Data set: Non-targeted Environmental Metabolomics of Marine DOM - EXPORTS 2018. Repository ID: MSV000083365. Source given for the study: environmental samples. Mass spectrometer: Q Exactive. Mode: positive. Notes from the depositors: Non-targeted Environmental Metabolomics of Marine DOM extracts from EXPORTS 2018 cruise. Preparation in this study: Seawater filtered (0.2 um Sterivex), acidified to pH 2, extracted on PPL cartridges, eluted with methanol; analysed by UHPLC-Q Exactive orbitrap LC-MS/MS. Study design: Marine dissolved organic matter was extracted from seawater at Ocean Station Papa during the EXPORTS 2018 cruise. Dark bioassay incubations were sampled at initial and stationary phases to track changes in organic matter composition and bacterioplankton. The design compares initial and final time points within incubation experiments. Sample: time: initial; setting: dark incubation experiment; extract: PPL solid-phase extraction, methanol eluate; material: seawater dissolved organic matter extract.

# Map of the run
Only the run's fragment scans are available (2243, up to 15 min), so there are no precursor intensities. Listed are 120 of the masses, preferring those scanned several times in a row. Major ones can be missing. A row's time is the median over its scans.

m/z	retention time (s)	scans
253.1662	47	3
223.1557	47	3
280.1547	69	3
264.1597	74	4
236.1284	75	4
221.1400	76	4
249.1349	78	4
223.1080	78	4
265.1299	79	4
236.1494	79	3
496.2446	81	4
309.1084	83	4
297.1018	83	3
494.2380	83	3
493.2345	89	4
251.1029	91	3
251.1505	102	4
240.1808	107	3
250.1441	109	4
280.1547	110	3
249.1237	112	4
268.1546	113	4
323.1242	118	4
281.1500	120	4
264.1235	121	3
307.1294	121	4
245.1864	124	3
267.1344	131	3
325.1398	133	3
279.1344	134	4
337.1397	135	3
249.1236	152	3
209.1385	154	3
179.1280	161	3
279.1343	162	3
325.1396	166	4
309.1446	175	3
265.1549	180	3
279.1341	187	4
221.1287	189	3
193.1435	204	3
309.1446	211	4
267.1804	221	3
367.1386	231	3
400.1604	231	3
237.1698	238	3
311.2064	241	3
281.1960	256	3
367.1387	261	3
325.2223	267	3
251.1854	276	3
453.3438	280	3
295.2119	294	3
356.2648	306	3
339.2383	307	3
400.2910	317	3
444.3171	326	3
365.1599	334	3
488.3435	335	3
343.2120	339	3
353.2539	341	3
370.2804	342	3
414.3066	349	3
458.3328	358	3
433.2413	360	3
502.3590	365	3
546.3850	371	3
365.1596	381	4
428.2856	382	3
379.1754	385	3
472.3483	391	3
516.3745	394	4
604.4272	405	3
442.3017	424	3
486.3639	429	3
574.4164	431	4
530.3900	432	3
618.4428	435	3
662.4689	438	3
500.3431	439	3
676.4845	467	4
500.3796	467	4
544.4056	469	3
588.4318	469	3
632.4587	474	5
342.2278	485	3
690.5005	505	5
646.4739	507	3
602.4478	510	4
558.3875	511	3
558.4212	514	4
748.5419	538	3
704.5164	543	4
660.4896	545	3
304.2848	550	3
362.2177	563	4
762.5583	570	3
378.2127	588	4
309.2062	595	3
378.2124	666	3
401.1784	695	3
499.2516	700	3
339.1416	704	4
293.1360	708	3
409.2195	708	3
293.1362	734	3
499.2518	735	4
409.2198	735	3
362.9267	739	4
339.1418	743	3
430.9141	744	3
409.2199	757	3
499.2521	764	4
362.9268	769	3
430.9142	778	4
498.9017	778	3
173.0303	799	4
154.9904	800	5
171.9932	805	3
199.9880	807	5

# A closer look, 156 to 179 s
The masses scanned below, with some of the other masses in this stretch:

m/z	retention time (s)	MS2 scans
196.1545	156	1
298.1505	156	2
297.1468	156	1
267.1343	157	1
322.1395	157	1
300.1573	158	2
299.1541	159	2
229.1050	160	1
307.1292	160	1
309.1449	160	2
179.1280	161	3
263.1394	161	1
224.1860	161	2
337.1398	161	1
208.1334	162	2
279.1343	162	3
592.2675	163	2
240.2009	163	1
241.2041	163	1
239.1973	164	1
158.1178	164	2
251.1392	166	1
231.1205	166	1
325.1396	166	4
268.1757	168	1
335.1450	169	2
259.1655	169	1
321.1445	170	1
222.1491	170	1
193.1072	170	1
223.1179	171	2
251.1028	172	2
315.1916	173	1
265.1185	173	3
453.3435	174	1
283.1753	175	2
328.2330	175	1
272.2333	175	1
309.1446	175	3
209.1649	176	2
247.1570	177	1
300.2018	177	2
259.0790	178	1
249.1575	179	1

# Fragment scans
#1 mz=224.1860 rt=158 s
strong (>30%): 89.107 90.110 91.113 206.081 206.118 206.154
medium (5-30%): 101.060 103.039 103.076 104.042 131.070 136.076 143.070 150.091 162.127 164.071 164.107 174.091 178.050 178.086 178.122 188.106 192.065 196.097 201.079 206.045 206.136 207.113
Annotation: Unknown.

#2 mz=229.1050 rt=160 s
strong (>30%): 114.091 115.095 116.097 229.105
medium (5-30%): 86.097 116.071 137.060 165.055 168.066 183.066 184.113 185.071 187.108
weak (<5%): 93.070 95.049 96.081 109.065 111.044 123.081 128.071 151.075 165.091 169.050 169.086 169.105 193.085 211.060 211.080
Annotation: Fragments with one fitting formula: 168.066 C8H10NO3+, 86.097 C5H12N+.

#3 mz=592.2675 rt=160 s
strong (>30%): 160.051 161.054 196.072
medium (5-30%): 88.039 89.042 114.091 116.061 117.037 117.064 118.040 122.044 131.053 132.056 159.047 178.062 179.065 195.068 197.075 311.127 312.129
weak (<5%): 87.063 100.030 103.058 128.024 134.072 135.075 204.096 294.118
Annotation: Fragments with one fitting formula: 118.040 C6H4N3+, 114.091 C6H12NO+.

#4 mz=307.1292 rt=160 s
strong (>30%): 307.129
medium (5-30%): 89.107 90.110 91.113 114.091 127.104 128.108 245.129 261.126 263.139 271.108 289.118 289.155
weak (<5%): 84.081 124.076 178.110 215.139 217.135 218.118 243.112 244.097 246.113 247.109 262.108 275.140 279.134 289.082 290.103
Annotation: Best ion formula, uncertain: C15H19N2O5+. Estimated probability 0.87.
Peaks: 307.129: precursor; 290.103: C15H16NO5+ (NH3 lost); 289.118: C15H17N2O4+ (H2O lost); 279.134: C14H19N2O4+ (CO lost); 271.108: C15H15N2O3+ (2 H2O lost); 263.139: C14H19N2O3+ (CO2 lost); 262.108: C14H16NO4+ (CH3NO lost); 246.113: C14H16NO3+ (CH3NO2 lost); 245.129: C14H17N2O2+ (CH2O3 lost); 244.097: C14H14NO3+ (CH5NO2 lost); 243.112: C14H15N2O2+ (CH2O2 + H2O lost); 218.118: C13H16NO2+ (C2H3NO3 lost); 128.108: C7H14NO+; 124.076: C7H10NO+; 114.091: C6H12NO+; 89.107: C4H13N2+; 84.081: C5H10N+

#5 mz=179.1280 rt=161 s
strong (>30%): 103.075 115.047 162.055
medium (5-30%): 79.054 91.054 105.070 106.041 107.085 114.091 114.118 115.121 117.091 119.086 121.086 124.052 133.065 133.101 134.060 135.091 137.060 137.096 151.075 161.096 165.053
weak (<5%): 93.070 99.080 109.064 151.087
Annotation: Likely formula C8H18O4 ([M+H]+, ion C8H19O4+).

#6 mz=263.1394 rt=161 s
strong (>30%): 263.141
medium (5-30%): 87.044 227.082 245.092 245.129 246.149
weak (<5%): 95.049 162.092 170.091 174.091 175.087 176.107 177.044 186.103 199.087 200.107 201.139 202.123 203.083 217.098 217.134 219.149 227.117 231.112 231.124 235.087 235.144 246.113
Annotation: Precursor loses NH3 to 246.113, H2O to 245.129, 2 H2O to 227.117, CH2O2 to 217.134. Fragments with one fitting formula: 95.049 C6H7O+, 87.044 C4H7O2+.

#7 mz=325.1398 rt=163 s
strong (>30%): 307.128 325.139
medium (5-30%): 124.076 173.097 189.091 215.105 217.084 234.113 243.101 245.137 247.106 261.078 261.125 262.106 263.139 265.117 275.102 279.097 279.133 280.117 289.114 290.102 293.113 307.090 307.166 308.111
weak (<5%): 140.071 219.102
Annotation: Composition C15H21N2O6+; not identified further.

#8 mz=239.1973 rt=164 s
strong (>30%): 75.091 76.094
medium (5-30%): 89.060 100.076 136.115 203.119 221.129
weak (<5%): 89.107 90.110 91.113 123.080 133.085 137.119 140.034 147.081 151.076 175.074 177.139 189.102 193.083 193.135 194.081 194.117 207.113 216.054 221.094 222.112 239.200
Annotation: Fragments with one fitting formula: 89.060 C4H9O2+.

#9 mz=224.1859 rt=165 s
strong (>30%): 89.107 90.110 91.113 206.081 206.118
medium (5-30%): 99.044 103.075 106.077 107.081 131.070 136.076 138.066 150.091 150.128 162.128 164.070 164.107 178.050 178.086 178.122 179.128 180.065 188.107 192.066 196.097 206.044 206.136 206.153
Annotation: Best ion formula, uncertain: C10H26NO4+. The call may need more than this one scan.

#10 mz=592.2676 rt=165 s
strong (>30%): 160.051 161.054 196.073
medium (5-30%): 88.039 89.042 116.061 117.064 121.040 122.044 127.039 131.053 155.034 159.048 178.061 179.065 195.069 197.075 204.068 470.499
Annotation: Fragments with one fitting formula: 155.034 C7H7O4+, 127.039 C6H7O3+.

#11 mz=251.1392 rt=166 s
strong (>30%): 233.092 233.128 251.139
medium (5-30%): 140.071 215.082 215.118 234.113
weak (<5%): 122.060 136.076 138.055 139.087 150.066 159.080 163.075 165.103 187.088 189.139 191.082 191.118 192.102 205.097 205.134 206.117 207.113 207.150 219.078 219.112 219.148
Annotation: Likely formula C13H18N2O3 ([M+H]+, ion C13H19N2O3+).

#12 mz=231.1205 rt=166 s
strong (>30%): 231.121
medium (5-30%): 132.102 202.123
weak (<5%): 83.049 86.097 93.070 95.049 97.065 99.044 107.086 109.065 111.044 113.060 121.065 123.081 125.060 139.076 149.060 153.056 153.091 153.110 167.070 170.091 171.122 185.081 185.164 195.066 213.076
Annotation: Fragments with one fitting formula: 107.086 C8H11+, 93.070 C7H9+, 86.097 C5H12N+. Commonly read as 86.097 (leucine or isoleucine immonium), though other structures fit.

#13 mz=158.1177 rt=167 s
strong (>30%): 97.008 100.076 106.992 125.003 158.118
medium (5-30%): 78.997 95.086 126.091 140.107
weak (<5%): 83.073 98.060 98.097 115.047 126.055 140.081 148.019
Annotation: Composition C8H16NO2+; not identified further.

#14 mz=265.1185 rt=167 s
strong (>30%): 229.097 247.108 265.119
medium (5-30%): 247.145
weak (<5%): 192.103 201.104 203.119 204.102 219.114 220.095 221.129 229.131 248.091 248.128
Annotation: Likely formula C13H16N2O4 ([M+H]+, ion C13H17N2O4+). Estimated probability 0.71.
Peaks: 265.119: precursor; 248.091: C13H14NO4+ (NH3 lost); 247.108: C13H15N2O3+ (H2O lost); 229.097: C13H13N2O2+ (2 H2O lost); 203.119: C12H15N2O+ (CH2O3 lost)

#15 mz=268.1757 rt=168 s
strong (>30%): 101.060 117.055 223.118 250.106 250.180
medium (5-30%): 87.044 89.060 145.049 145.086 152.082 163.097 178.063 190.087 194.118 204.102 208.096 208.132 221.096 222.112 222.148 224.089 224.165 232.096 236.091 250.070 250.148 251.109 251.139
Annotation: Likely formula C11H22O6 ([M+NH4]+, ion C11H26NO6+).

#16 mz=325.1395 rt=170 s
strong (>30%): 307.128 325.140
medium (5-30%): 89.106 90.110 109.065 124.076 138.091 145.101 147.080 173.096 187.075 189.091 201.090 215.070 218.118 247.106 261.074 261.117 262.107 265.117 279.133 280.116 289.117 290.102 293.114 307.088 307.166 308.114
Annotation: Composition C15H21N2O6+; not identified further. Estimated probability 0.99.
Peaks: 325.140: precursor; 308.114: C15H18NO6+ (NH3 lost); 293.114: C14H17N2O5+ (CH4O lost); 290.102: C15H16NO5+ (H2O + NH3 lost); 262.107: C14H16NO4+ (CH5NO2 lost); 218.118: C13H16NO2+; 215.070: C13H11O3+; 201.090: C13H13O2+; 189.091: C12H13O2+; 187.075: C12H11O2+; 173.096: C12H13O+; 147.080: C10H11O+; 145.101: C11H13+; 138.091: C8H12NO+; 124.076: C7H10NO+; 109.065: C7H9O+; 89.106: C4H13N2+

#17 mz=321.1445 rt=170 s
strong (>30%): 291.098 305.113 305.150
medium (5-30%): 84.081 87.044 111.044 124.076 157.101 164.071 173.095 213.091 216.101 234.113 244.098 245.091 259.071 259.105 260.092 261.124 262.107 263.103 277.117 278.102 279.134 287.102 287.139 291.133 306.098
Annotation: Likely formula C16H20N2O5 ([M+H]+, ion C16H21N2O5+). Estimated probability 0.83.
Peaks: 305.113: C15H17N2O5+ (CH4 lost); 291.133: C15H19N2O4+ (CH2O lost); 291.098: C14H15N2O5+ (C2H6 lost); 279.134: C14H19N2O4+ (C2H2O lost); 278.102: C14H16NO5+ (C2H5N lost); 263.103: C13H15N2O4+ (C3H6O lost); 262.107: C14H16NO4+ (C2H5NO lost); 261.124: C14H17N2O3+ (C2H4O2 lost); 260.092: C14H14NO4+ (C2H7NO lost); 259.071: C13H11N2O4+; 244.098: C14H14NO3+ (C2H7NO2 lost); 234.113: C13H16NO3+ (C3H5NO2 lost); 216.101: C13H14NO2+; 213.091: C14H13O2+; 164.071: C9H10NO2+; 157.101: C12H13+; 124.076: C7H10NO+; 111.044: C6H7O2+; 87.044: C4H7O2+; 84.081: C5H10N+

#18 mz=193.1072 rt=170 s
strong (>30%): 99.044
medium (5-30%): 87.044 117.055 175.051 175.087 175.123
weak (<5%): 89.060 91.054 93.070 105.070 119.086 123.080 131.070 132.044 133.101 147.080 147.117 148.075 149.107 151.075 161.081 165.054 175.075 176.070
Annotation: Likely formula C8H16O5 ([M+H]+, ion C8H17O5+). Estimated probability 0.84.
Peaks: 161.081: C7H13O4+ (CH4O lost); 117.055: C5H9O3+ (C3H8O2 lost); 99.044: C5H7O2+; 89.060: C4H9O2+; 87.044: C4H7O2+

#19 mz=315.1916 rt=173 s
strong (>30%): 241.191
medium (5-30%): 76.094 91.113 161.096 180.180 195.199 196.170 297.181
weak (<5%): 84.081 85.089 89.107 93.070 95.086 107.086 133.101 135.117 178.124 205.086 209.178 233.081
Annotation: C15H27N2O5+ fits the precursor's mass; [M+H]+ of C15H26N2O5. Structure not assigned.
Peaks: 297.181: C15H25N2O4+ (H2O lost); 241.191: C13H25N2O2+ (C2H2O3 lost); 196.170: C12H22NO+; 161.096: C11H13O+; 133.101: C10H13+; 93.070: C7H9+

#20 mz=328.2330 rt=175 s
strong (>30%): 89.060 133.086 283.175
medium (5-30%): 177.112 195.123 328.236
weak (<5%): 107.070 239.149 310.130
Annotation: [M+NH4]+ of C14H30O7; best candidate, uncertain: CCOCCOCCOCCOCCOCCOCCO. Estimated probability 0.63.
Peaks: 328.236: precursor; 283.175: C12H27O7+ (C2H7N lost); 239.149: C10H23O6+ (C4H11NO lost); 195.123: C8H19O5+; 177.112: C8H17O4+; 133.086: C6H13O3+; 89.060: C4H9O2+
Possible structures for C14H30O7 [M+NH4]+ (probability): CCOCCOCCOCCOCCOCCOCCO, p=0.63; not listed, p=0.37

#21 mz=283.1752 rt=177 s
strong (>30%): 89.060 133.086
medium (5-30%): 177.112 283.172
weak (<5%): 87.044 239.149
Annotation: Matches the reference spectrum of Hexaethylene glycol. Formula C12H26O7, ion [M+H]+, structure OCCOCCOCCOCCOCCOCCO.
Peaks: 283.172: precursor; 239.149: C10H23O6+ (C2H4O lost); 177.112: C8H17O4+ (piece *CCOCCOCCOCCO); 133.086: C6H13O3+ (piece *CCOCCOCCO); 89.060: C4H9O2+ (piece *CCOCCO); 87.044: C4H7O2+

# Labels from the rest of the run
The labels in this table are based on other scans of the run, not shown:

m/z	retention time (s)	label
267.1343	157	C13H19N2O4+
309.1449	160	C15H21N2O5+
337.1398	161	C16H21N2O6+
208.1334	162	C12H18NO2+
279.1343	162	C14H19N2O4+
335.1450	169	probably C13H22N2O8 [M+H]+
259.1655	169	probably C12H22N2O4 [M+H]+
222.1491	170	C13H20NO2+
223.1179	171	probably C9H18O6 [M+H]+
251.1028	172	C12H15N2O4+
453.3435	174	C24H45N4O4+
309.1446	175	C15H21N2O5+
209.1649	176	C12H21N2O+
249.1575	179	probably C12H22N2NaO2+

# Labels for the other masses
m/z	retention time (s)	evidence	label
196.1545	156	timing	probably [M+NH4]+ of the molecule that gives 179.1280 (C8H18O4)
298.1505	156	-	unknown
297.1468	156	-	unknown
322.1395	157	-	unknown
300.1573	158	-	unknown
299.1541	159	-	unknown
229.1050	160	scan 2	unknown
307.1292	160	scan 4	tentatively C15H19N2O5+
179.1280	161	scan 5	probably C8H18O4 [M+H]+
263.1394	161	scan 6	unknown
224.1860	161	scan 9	tentatively C10H26NO4+
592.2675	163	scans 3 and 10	unknown
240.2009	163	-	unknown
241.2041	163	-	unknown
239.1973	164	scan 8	unknown
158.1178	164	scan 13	probably C8H16NO2+
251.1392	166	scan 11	probably C13H18N2O3 [M+H]+
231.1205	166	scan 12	unknown
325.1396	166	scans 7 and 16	probably C15H21N2O6+
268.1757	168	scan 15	probably C11H22O6 [M+NH4]+
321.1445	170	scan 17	probably C16H20N2O5 [M+H]+
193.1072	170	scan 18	probably C8H16O5 [M+H]+
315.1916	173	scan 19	probably C15H26N2O5 [M+H]+
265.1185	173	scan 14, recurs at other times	probably C13H16N2O4 [M+H]+ (perhaps background, or a peak's tail)
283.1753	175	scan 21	putatively Hexaethylene glycol, C12H26O7 [M+H]+, usually a lab contaminant
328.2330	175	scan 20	tentatively CCOCCOCCOCCOCCOCCOCCO, C14H30O7 [M+NH4]+, usually a lab contaminant
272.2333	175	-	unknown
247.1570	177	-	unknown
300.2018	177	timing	probably [M+NH4]+ of the molecule that gives 283.1753 (putatively Hexaethylene glycol), usually a lab contaminant
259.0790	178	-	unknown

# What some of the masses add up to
- At 161 s, 2 masses probably come from one molecule, C8H18O4: 179.1280 [M+H]+ and 196.1545 [M+NH4]+.
- At 175 s, 2 masses probably come from one molecule, putatively Hexaethylene glycol (C12H26O7), usually a lab contaminant: 283.1753 [M+H]+ and 300.2018 [M+NH4]+.